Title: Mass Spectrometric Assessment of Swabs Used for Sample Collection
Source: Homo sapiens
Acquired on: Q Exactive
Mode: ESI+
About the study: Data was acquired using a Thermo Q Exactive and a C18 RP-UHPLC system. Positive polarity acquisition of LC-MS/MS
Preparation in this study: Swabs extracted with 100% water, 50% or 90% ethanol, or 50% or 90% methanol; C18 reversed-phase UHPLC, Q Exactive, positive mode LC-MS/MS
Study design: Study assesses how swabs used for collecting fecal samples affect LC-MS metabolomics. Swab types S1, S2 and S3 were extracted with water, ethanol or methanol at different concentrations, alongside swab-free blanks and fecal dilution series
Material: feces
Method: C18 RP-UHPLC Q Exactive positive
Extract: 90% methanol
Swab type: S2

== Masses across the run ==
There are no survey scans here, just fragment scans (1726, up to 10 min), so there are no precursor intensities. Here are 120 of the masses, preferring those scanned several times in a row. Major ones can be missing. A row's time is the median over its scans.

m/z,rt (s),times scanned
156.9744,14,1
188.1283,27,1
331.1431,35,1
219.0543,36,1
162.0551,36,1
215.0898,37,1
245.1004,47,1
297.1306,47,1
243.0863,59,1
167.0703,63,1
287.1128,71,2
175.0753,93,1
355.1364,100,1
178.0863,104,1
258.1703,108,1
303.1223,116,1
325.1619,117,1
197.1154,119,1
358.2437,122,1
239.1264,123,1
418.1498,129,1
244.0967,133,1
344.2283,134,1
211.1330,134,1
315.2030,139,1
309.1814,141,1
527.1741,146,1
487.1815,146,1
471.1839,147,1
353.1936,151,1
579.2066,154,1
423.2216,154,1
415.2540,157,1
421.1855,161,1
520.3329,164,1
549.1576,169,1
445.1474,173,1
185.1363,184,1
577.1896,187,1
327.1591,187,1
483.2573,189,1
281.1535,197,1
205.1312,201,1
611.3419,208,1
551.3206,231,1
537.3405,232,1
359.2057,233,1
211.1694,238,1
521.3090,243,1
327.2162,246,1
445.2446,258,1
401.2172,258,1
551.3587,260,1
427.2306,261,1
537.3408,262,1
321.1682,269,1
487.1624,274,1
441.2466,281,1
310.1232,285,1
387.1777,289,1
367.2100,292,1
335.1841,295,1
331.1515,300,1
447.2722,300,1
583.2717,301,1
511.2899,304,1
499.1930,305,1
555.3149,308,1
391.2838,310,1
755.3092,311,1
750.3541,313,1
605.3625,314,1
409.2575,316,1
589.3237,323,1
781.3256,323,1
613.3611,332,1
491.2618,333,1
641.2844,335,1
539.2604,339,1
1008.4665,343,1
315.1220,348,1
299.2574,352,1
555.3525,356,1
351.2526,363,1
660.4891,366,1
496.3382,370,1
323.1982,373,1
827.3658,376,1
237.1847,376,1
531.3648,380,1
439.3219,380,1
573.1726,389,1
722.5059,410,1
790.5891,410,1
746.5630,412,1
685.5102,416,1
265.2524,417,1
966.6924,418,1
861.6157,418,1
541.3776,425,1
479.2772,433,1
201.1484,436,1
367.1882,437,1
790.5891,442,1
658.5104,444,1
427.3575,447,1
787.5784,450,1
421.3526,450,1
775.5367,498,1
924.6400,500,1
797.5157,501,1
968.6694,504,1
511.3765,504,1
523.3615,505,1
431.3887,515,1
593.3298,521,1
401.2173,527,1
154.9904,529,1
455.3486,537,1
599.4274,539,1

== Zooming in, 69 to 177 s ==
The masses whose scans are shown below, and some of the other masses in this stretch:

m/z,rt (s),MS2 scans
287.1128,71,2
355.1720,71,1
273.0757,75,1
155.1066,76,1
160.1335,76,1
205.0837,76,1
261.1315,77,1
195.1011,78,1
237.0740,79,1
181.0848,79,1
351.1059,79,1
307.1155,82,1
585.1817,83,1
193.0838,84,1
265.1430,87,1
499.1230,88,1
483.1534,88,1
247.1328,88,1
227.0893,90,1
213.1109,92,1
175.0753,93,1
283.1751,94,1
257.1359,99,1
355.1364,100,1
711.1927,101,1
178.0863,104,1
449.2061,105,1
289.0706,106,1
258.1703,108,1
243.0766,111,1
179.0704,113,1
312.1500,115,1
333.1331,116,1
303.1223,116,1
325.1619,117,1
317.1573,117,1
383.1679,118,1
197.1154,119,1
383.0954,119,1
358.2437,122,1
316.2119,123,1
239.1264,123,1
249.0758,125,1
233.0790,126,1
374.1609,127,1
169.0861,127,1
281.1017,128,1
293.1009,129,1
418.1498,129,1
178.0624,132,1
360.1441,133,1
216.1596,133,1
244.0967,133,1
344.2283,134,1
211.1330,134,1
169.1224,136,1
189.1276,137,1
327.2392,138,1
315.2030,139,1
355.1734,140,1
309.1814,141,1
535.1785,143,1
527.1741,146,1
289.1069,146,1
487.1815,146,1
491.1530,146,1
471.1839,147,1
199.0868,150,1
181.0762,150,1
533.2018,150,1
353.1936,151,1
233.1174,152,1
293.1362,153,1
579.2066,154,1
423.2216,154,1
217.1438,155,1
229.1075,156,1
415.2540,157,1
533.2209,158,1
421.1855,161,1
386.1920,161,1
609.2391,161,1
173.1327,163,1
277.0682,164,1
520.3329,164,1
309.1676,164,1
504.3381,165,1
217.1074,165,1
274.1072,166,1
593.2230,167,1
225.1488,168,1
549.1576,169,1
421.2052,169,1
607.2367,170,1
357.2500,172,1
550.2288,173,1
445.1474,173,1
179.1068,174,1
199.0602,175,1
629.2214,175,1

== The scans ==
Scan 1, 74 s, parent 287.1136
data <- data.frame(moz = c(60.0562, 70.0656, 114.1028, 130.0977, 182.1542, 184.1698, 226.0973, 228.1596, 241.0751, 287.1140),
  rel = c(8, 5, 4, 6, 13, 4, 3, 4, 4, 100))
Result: Small ions: 130.0977 C5H12N3O+, 114.1028 C5H12N3+, 70.0656 C4H8N+.

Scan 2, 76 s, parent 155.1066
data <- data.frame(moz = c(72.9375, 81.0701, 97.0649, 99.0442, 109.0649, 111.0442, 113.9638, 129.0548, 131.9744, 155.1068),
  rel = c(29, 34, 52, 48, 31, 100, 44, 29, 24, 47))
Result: C9H15O2+; most likely C9H14O2 as [M+H]+. No structure assigned. Estimated probability 0.84.
Assigned peaks:
81.0701 C6H9+ loss of C3H6O2
97.0649 C6H9O+ loss of C3H6O
99.0442 C5H7O2+ loss of C4H8
109.0649 C7H9O+ loss of C2H6O
111.0442 C6H7O2+ loss of C3H8
155.1068 C9H15O2+ precursor

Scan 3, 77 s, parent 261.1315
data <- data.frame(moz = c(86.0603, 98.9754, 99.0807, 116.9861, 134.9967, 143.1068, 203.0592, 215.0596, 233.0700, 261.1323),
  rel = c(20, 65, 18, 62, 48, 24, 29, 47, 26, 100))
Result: Best ion formula, uncertain: C10H22NaO6+. Another ion of the same compound would help confirm this. Much of the strong signal is not assigned to this ion.

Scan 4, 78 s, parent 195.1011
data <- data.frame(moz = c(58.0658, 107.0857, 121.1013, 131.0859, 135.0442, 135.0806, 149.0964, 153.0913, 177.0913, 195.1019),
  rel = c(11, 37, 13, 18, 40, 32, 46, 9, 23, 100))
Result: C11H15O3+; most likely C11H14O3 as [M+H]+. No structure assigned. Estimated probability 0.88.
Structure candidates for C11H14O3 [M+H]+, most likely first:
Galiellalactone, CC1C=C2C(=O)OC3CCC(C1)C23O, p=19%
Dehydrololiolide, (R)-, CC1(C)CC(=O)CC2(C)OC(=O)C=C12, p=6%
4a,5-dimethyl-4,5,6,7-tetrahydroisochromene-1,3-dione, CC1CCC=C2C(=O)OC(=O)CC21C, p=4%
8-methyl-2-oxatricyclo[6.3.0.01,5]undecane-3,9-dione, CC12CCC3CC(=O)OC31CCC2=O, p=3%
other, p=68%
Assigned peaks:
107.0857 C8H11+ loss of C3H4O3
121.1013 C9H13+ loss of C2H2O3
131.0859 C10H11+ loss of CH2O2 + H2O
135.0442 C8H7O2+ loss of C3H8O
135.0806 C9H11O+ loss of C2H4O2
149.0964 C10H13O+ loss of CH2O2
153.0913 C9H13O2+ loss of C2H2O
177.0913 C11H13O2+ loss of H2O
195.1019 C11H15O3+ precursor

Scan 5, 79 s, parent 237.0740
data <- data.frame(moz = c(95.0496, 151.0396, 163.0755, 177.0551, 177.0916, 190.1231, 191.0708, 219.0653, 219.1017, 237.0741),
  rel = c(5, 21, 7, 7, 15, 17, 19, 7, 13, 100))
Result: Best ion formula, uncertain: C10H14NaO5+. Another ion of the same compound would help confirm this.

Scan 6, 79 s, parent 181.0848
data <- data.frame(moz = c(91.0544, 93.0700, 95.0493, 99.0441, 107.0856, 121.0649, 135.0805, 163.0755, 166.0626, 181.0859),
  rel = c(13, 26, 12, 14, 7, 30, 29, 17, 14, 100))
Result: Mass differences fit H2O to 163.0755, CH2O2 to 135.0805, C2H4O2 to 121.0649, C2H2O3 to 107.0856. Small ions: 135.0805 C9H11O+, 121.0649 C8H9O+, 107.0856 C8H11+, 99.0441 C5H7O2+, 95.0493 C6H7O+, 93.0700 C7H9+, 91.0544 C7H7+.

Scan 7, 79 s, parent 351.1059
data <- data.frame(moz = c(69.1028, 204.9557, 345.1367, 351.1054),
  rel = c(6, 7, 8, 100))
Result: Best ion formula, uncertain: C15H20NaO8+. This scan alone may not settle the call.

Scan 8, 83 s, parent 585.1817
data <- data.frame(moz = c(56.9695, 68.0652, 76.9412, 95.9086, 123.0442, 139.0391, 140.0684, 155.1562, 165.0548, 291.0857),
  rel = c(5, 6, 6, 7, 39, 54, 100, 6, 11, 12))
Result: Small ions: 139.0391 C7H7O3+, 123.0442 C7H7O2+.

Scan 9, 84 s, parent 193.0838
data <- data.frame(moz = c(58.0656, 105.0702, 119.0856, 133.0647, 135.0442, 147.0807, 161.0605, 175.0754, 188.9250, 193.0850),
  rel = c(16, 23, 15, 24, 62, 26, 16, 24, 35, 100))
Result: Best ion formula, uncertain: C9H14NaO3+. Another ion of the same compound would help confirm this.

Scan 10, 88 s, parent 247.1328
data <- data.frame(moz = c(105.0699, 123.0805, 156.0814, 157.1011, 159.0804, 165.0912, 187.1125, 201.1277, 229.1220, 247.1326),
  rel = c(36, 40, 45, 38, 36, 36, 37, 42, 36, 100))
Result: The ion is C15H19O3+. Estimated probability 1.00. Likely class: Prenol lipids.
Assigned peaks:
105.0699 C8H9+
123.0805 C8H11O+
157.1011 C12H13+ loss of C3H6O3
159.0804 C11H11O+ loss of C4H8O2
165.0912 C10H13O2+ loss of C5H6O
187.1125 C13H15O+ loss of C2H4O2
201.1277 C14H17O+ loss of CH2O2
229.1220 C15H17O2+ loss of H2O
247.1326 C15H19O3+ precursor

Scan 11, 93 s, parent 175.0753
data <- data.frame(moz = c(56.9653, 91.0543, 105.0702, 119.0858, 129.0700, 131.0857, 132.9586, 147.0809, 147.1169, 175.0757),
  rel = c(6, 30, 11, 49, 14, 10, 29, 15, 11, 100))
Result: The ion is C11H11O2+. Estimated probability 1.00. Likely class: Coumarins and derivatives.
Assigned peaks:
91.0543 C7H7+ loss of C4H4O2
105.0702 C8H9+ loss of C3H2O2
119.0858 C9H11+ loss of C2O2
129.0700 C10H9+ loss of CH2O2
131.0857 C10H11+ loss of CO2
147.0809 C10H11O+ loss of CO
175.0757 C11H11O2+ precursor

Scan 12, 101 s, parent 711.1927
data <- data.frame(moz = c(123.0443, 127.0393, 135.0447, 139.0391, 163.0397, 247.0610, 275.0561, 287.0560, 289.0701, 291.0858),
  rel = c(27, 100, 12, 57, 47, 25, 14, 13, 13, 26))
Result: The ion is C35H35O16+. Estimated probability 0.99. Likely class: Flavonoids.
Assigned peaks:
123.0443 C7H7O2+
127.0393 C6H7O3+
135.0447 C8H7O2+
139.0391 C7H7O3+
163.0397 C9H7O3+
247.0610 C13H11O5+
275.0561 C14H11O6+
287.0560 C15H11O6+
289.0701 C15H13O6+
291.0858 C15H15O6+

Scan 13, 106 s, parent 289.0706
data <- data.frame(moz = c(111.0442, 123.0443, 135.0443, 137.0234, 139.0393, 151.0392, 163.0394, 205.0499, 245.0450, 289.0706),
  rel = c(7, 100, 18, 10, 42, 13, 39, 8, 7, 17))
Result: C15H13O6+; most likely C15H12O6 as [M+H]+. No structure assigned. Estimated probability 0.91.
Assigned peaks:
111.0442 C6H7O2+
123.0443 C7H7O2+
135.0443 C8H7O2+
137.0234 C7H5O3+
139.0393 C7H7O3+
151.0392 C8H7O3+
163.0394 C9H7O3+
205.0499 C11H9O4+ loss of C4H4O2
245.0450 C13H9O5+ loss of C2H4O
289.0706 C15H13O6+ precursor

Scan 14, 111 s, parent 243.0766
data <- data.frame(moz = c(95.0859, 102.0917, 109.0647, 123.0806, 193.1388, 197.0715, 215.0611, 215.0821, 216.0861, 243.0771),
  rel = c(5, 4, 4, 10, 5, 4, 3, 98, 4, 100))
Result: C13H11N2O3+; most likely C13H10N2O3 as [M+H]+. No structure assigned. Estimated probability 0.93.
Assigned peaks:
197.0715 C12H9N2O+ loss of CH2O2
215.0821 C12H11N2O2+ loss of CO
243.0771 C13H11N2O3+ precursor

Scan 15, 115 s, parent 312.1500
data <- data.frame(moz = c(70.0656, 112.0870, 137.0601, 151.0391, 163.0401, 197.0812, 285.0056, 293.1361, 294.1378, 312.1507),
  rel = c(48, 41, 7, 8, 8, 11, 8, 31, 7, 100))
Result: Small ions: 112.0870 C5H10N3+, 70.0656 C4H8N+.

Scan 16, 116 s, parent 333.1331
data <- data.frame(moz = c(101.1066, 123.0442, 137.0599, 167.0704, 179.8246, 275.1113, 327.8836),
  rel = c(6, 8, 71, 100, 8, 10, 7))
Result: The ion is C18H21O6+. Estimated probability 1.00.
Assigned peaks:
123.0442 C7H7O2+
137.0599 C8H9O2+
167.0704 C9H11O3+

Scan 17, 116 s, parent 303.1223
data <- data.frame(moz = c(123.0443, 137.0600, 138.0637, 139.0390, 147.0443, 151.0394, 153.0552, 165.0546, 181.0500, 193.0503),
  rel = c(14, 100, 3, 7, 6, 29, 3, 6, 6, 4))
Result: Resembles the [M+H]+ spectrum of 5-[6-(3-hydroxy-4-methoxyphenyl)-1,3,3a,4,6,6a-hexahydrofuro[3,4-c]furan-3-yl]-2-methoxyphenol (COc1ccc(C2OCC3C(c4ccc(OC)c(O)c4)OCC23)cc1O, m/z 359.1489); the precursor differs by -C3H4O. That gives C17H18O5 ([M+H]+). Treat the relationship as a lead only.
Assigned peaks:
137.0600 C8H9O2+
139.0390 C7H7O3+
147.0443 C9H7O2+
151.0394 C8H7O3+

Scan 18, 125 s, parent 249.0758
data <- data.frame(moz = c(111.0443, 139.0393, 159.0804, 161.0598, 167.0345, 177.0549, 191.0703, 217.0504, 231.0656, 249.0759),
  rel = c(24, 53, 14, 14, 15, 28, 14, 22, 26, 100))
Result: The ion is C13H13O5+. Estimated probability 0.99.
Assigned peaks:
111.0443 C6H7O2+
139.0393 C7H7O3+
159.0804 C11H11O+ loss of C2H2O4
161.0598 C10H9O2+ loss of C3H4O3
167.0345 C8H7O4+ loss of C5H6O
177.0549 C10H9O3+ loss of C3H4O2
191.0703 C11H11O3+ loss of C2H2O2
217.0504 C12H9O4+ loss of CH4O
231.0656 C13H11O4+ loss of H2O
249.0759 C13H13O5+ precursor

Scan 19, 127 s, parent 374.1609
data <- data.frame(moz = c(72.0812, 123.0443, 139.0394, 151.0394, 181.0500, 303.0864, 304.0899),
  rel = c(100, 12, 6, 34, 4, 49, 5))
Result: C20H24NO6+; most likely C20H23NO6 as [M+H]+. No structure assigned. Estimated probability 0.97. Likely class: Flavonoids.
Assigned peaks:
72.0812 C4H10N+
123.0443 C7H7O2+
139.0394 C7H7O3+
151.0394 C8H7O3+
181.0500 C9H9O4+
303.0864 C16H15O6+ loss of C4H9N

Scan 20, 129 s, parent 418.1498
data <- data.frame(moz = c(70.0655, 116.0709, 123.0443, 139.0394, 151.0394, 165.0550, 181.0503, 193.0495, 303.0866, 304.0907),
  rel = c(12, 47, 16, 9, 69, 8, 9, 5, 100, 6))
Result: C21H24NO8+; most likely C21H23NO8 as [M+H]+. No structure assigned. Estimated probability 0.98. Likely class: Flavonoids.
Structure candidates for C21H23NO8 [M+H]+, most likely first:
O=C(O)C1CCCN1Cc1c(O)cc(O)c2c1OC(c1ccc(O)c(O)c1)C(O)C2 (in silico), p=17%
other, p=83%
Assigned peaks:
70.0655 C4H8N+
116.0709 C5H10NO2+
123.0443 C7H7O2+
139.0394 C7H7O3+
151.0394 C8H7O3+
165.0550 C9H9O3+
181.0503 C9H9O4+
193.0495 C10H9O4+
303.0866 C16H15O6+

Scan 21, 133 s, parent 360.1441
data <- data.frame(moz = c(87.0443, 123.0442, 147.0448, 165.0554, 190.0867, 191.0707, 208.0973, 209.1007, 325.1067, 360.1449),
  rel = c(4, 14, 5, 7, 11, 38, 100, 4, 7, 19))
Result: The ion is C19H22NO6+. Estimated probability 0.99. Likely class: Flavonoids.
Assigned peaks:
87.0443 C4H7O2+
123.0442 C7H7O2+
147.0448 C9H7O2+
165.0554 C9H9O3+
190.0867 C11H12NO2+
191.0707 C11H11O3+
208.0973 C11H14NO3+
325.1067 C19H17O5+ loss of H2O + NH3
360.1449 C19H22NO6+ precursor

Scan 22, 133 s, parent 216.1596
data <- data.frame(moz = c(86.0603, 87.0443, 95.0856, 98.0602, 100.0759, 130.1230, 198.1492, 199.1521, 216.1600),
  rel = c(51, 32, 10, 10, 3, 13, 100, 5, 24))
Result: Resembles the [M+H]+ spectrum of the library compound (CCCCCC(O)C=CCNCCCC(=O)O, m/z 244.1907); the precursor differs by -C2H4. So [M+H]+ of C11H21NO3. The scaffold is a hypothesis.
Assigned peaks:
86.0603 C4H8NO+
87.0443 C4H7O2+
95.0856 C7H11+
98.0602 C5H8NO+
198.1492 C11H20NO2+ loss of H2O
216.1600 C11H22NO3+ precursor

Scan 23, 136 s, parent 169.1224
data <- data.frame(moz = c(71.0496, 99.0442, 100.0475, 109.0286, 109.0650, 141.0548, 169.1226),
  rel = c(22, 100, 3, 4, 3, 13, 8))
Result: The ion is C10H17O2+. Estimated probability 1.00.
Assigned peaks:
71.0496 C4H7O+ loss of C6H10O
99.0442 C5H7O2+ loss of C5H10
169.1226 C10H17O2+ precursor

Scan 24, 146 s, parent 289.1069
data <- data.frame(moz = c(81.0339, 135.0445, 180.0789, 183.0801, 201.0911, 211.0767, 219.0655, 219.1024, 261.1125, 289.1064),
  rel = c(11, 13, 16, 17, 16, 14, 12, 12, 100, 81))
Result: Level 4: C16H17O5+.
Assigned peaks:
81.0339 C5H5O+
135.0445 C8H7O2+
180.0789 C10H12O3+•
183.0801 C13H11O+
201.0911 C13H13O2+ loss of C3H4O3
211.0767 C14H11O2+ loss of C2H6O3
219.0655 C12H11O4+ loss of C4H6O
219.1024 C13H15O3+ loss of C3H2O2
261.1125 C15H17O4+ loss of CO
289.1064 C16H17O5+ precursor

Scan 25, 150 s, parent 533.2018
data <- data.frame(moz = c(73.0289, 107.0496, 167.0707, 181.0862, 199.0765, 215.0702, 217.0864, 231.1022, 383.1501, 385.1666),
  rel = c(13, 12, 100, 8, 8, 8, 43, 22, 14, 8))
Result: The ion is C27H33O11+. Estimated probability 0.99.
Assigned peaks:
73.0289 C3H5O2+
107.0496 C7H7O+
167.0707 C9H11O3+
181.0862 C10H13O3+
199.0765 C13H11O2+
215.0702 C13H11O3+
217.0864 C13H13O3+
231.1022 C14H15O3+
383.1501 C22H23O6+
385.1666 C22H25O6+

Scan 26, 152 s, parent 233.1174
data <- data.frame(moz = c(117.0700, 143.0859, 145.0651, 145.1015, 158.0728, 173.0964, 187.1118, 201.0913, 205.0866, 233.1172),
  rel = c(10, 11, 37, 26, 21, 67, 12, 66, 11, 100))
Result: The ion is C14H17O3+. Estimated probability 1.00.
Assigned peaks:
117.0700 C9H9+
143.0859 C11H11+ loss of C3H6O3
145.0651 C10H9O+ loss of C4H8O2
145.1015 C11H13+ loss of C3H4O3
158.0728 C11H10O+•
173.0964 C12H13O+ loss of C2H4O2
187.1118 C13H15O+ loss of CH2O2
201.0913 C13H13O2+ loss of CH4O
205.0866 C12H13O3+ loss of C2H4
233.1172 C14H17O3+ precursor

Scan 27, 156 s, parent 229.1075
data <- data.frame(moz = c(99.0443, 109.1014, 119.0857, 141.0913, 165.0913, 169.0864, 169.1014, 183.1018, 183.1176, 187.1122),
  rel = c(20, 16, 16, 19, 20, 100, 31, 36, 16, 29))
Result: Mass differences fit CH2O2 to 183.1018, C2H4O2 to 169.0864, CH2O2 + H2O to 165.0913. Small ions: 141.0913 C8H13O2+, 119.0857 C9H11+, 109.1014 C8H13+, 99.0443 C5H7O2+.

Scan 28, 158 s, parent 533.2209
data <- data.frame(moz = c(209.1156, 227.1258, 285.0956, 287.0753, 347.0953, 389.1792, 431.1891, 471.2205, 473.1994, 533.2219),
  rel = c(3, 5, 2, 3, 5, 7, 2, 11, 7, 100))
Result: Best ion formula, uncertain: C22H38NaO13+. Estimated probability 0.80.
Assigned peaks:
209.1156 C10H18NaO3+
227.1258 C10H20NaO4+
285.0956 C11H18NaO7+
347.0953 C12H20NaO10+
389.1792 C16H30NaO9+
431.1891 C18H32NaO10+
471.2205 C21H36NaO10+ loss of CH2O3
473.1994 C20H34NaO11+ loss of C2H4O2
533.2219 C22H38NaO13+ precursor

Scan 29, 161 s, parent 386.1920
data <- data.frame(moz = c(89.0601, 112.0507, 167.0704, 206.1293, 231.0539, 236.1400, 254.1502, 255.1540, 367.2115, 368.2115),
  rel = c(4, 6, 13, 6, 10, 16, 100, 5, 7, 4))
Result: C17H28N3O7+; most likely C17H27N3O7 as [M+H]+. No structure assigned. Estimated probability 0.96. Likely class: Pyrimidine nucleosides.
Assigned peaks:
112.0507 C4H6N3O+
167.0704 C9H11O3+
206.1293 C11H16N3O+
236.1400 C12H18N3O2+
254.1502 C12H20N3O3+

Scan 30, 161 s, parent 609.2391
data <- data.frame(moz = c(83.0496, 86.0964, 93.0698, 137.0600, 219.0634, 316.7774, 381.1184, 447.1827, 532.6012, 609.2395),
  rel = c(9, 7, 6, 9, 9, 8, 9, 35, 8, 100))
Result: C33H35F2N2O7+ fits the precursor's mass; [M+H]+ of C33H34F2N2O7. Structure not assigned.
Assigned peaks:
83.0496 C5H7O+
86.0964 C5H12N+
93.0698 C7H9+
137.0600 C8H9O2+
219.0634 C4H12FN2O7+
609.2395 C33H35F2N2O7+ precursor

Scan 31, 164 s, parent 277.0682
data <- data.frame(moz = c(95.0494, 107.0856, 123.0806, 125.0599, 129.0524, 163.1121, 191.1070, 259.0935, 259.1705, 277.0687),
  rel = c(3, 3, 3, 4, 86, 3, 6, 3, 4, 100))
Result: C12H14NaO6+; most likely C12H14O6 as [M+Na]+. No structure assigned. Estimated probability 0.98. Likely class: Benzene and substituted derivatives.
Assigned peaks:
125.0599 C7H9O2+
129.0524 C4H10NaO3+
277.0687 C12H14NaO6+ precursor

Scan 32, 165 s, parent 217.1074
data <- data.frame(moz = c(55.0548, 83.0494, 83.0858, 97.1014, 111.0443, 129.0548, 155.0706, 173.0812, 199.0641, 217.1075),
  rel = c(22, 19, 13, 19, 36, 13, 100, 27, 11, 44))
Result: The ion is C10H17O5+. Estimated probability 0.90.
Assigned peaks:
55.0548 C4H7+
83.0494 C5H7O+
83.0858 C6H11+
97.1014 C7H13+
111.0443 C6H7O2+
129.0548 C6H9O3+ loss of C4H8O2
155.0706 C8H11O3+ loss of C2H6O2
173.0812 C8H13O4+ loss of C2H4O
217.1075 C10H17O5+ precursor

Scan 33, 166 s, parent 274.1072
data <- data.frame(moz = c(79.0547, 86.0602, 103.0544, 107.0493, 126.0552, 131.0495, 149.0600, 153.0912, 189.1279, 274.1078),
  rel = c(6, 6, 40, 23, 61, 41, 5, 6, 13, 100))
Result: The ion is C15H16NO4+. Estimated probability 1.00.
Structure candidates for C15H15NO4 [M+H]+, most likely first:
Cc1cc(O)cc(=O)n1C(Cc1ccccc1)C(=O)O, p=18%
Cc1c(O)c(=O)ccn1C(Cc1ccccc1)C(=O)O, p=16%
other, p=66%
Assigned peaks:
79.0547 C6H7+
86.0602 C4H8NO+
103.0544 C8H7+
107.0493 C7H7O+
126.0552 C6H8NO2+
131.0495 C9H7O+
149.0600 C9H9O2+
153.0912 C9H13O2+
274.1078 C15H16NO4+ precursor

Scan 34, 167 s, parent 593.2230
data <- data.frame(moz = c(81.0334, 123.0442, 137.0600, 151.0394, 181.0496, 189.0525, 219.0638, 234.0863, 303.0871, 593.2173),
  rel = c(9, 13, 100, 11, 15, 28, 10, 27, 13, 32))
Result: C27H38NaO13+; most likely C27H38O13 as [M+Na]+. No structure assigned. This scan alone may not settle the call. Estimated probability 0.76.
Structure candidates for C27H38O13 [M+Na]+, most likely first:
COc1cc(C(O)C(CO)Oc2c(OC)cc(CCCO)cc2OC)ccc1OC1OC(CO)C(O)C(O)C1O, p=16%
other, p=84%
Assigned peaks:
81.0334 C5H5O+
123.0442 C7H7O2+
137.0600 C8H9O2+
151.0394 C8H7O3+
181.0496 C9H9O4+
189.0525 C9H10NaO3+
219.0638 C10H12NaO4+
234.0863 C11H15NaO4+•
303.0871 C16H15O6+
593.2173 C27H38NaO13+ precursor

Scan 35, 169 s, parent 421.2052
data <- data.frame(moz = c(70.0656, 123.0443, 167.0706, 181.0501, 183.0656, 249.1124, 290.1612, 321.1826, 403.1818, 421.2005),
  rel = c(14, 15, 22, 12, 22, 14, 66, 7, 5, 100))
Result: Small ions: 123.0443 C7H7O2+, 70.0656 C4H8N+.

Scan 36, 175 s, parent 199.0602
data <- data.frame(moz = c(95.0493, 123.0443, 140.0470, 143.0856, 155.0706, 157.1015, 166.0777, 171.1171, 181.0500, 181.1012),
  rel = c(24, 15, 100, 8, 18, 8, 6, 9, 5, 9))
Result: Likely Syringic acid, COc1cc(C(=O)O)cc(OC)c1O (C9H10O5, [M+H]+). Estimated probability 0.78. Likely class: Benzene and substituted derivatives.
Structure candidates for C9H10O5 [M+H]+, most likely first:
Syringic acid, COc1cc(C(=O)O)cc(OC)c1O, p=78%
other, p=22%
Assigned peaks:
95.0493 C6H7O+
123.0443 C7H7O2+ loss of C2H4O3
140.0470 C7H8O3+•
155.0706 C8H11O3+ loss of CO2
181.0500 C9H9O4+ loss of H2O

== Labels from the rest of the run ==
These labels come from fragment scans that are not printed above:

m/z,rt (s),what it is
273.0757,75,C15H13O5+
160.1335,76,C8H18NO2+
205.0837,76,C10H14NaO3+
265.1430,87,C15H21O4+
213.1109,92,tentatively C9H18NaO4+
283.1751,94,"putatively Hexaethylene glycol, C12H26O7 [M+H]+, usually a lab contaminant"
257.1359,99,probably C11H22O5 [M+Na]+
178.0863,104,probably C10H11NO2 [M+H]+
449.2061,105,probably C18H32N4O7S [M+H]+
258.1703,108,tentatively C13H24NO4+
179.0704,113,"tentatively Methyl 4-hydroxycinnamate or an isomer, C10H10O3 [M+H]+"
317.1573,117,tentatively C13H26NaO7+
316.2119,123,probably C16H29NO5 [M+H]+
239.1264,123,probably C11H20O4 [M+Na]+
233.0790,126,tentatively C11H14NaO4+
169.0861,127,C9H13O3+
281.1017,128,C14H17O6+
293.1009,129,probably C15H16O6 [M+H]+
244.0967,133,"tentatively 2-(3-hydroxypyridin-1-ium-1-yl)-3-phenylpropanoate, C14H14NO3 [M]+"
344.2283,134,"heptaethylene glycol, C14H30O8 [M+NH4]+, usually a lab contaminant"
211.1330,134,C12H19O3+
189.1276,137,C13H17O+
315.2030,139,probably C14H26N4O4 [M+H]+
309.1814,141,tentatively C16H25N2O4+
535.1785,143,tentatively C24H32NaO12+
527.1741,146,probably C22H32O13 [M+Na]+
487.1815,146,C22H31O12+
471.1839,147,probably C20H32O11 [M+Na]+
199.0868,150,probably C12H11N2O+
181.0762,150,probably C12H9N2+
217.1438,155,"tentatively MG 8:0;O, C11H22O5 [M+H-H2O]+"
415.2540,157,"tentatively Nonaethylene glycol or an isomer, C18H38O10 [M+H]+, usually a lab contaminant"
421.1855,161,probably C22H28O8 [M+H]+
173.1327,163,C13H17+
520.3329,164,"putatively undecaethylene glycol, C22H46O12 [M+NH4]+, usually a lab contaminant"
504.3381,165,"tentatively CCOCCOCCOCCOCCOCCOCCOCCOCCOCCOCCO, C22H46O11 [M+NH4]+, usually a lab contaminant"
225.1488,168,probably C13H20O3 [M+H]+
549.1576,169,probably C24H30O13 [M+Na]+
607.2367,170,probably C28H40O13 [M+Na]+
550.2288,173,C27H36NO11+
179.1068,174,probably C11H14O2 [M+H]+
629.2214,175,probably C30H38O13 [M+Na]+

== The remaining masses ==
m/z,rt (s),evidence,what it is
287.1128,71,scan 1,no label
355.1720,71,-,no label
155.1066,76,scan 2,probably C9H14O2 [M+H]+
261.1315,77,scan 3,tentatively C10H22NaO6+ (the spectrum may be mixed)
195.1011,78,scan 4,probably C11H14O3 [M+H]+
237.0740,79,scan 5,tentatively C10H14NaO5+
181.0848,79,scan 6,no label
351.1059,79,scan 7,tentatively C15H20NaO8+
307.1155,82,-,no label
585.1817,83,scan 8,no label
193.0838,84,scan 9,tentatively C9H14NaO3+
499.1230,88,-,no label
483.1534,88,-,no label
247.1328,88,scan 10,C15H19O3+
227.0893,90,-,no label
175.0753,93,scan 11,C11H11O2+
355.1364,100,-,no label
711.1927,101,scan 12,C35H35O16+
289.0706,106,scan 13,probably C15H12O6 [M+H]+
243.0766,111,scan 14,probably C13H10N2O3 [M+H]+
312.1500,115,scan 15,no label
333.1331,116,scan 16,C18H21O6+
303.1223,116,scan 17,probably C17H18O5 [M+H]+
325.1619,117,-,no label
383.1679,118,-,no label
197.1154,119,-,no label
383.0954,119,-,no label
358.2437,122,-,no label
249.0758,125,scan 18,C13H13O5+
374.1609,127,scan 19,probably C20H23NO6 [M+H]+
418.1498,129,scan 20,probably C21H23NO8 [M+H]+
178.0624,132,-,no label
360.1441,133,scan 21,C19H22NO6+
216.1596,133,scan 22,probably C11H21NO3 [M+H]+
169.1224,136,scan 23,C10H17O2+
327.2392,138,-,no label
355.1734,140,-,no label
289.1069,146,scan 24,C16H17O5+
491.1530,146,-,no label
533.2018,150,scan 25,C27H33O11+
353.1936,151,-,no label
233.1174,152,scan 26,C14H17O3+
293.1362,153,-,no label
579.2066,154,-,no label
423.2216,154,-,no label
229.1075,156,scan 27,no label
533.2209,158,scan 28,tentatively C22H38NaO13+
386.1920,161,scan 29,probably C17H27N3O7 [M+H]+
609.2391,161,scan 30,probably C33H34F2N2O7 [M+H]+
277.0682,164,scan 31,probably C12H14O6 [M+Na]+
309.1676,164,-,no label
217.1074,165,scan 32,C10H17O5+
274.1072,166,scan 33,C15H16NO4+
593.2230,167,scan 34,probably C27H38O13 [M+Na]+
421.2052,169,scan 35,no label
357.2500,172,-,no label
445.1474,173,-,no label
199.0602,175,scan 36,"likely Syringic acid, C9H10O5 [M+H]+"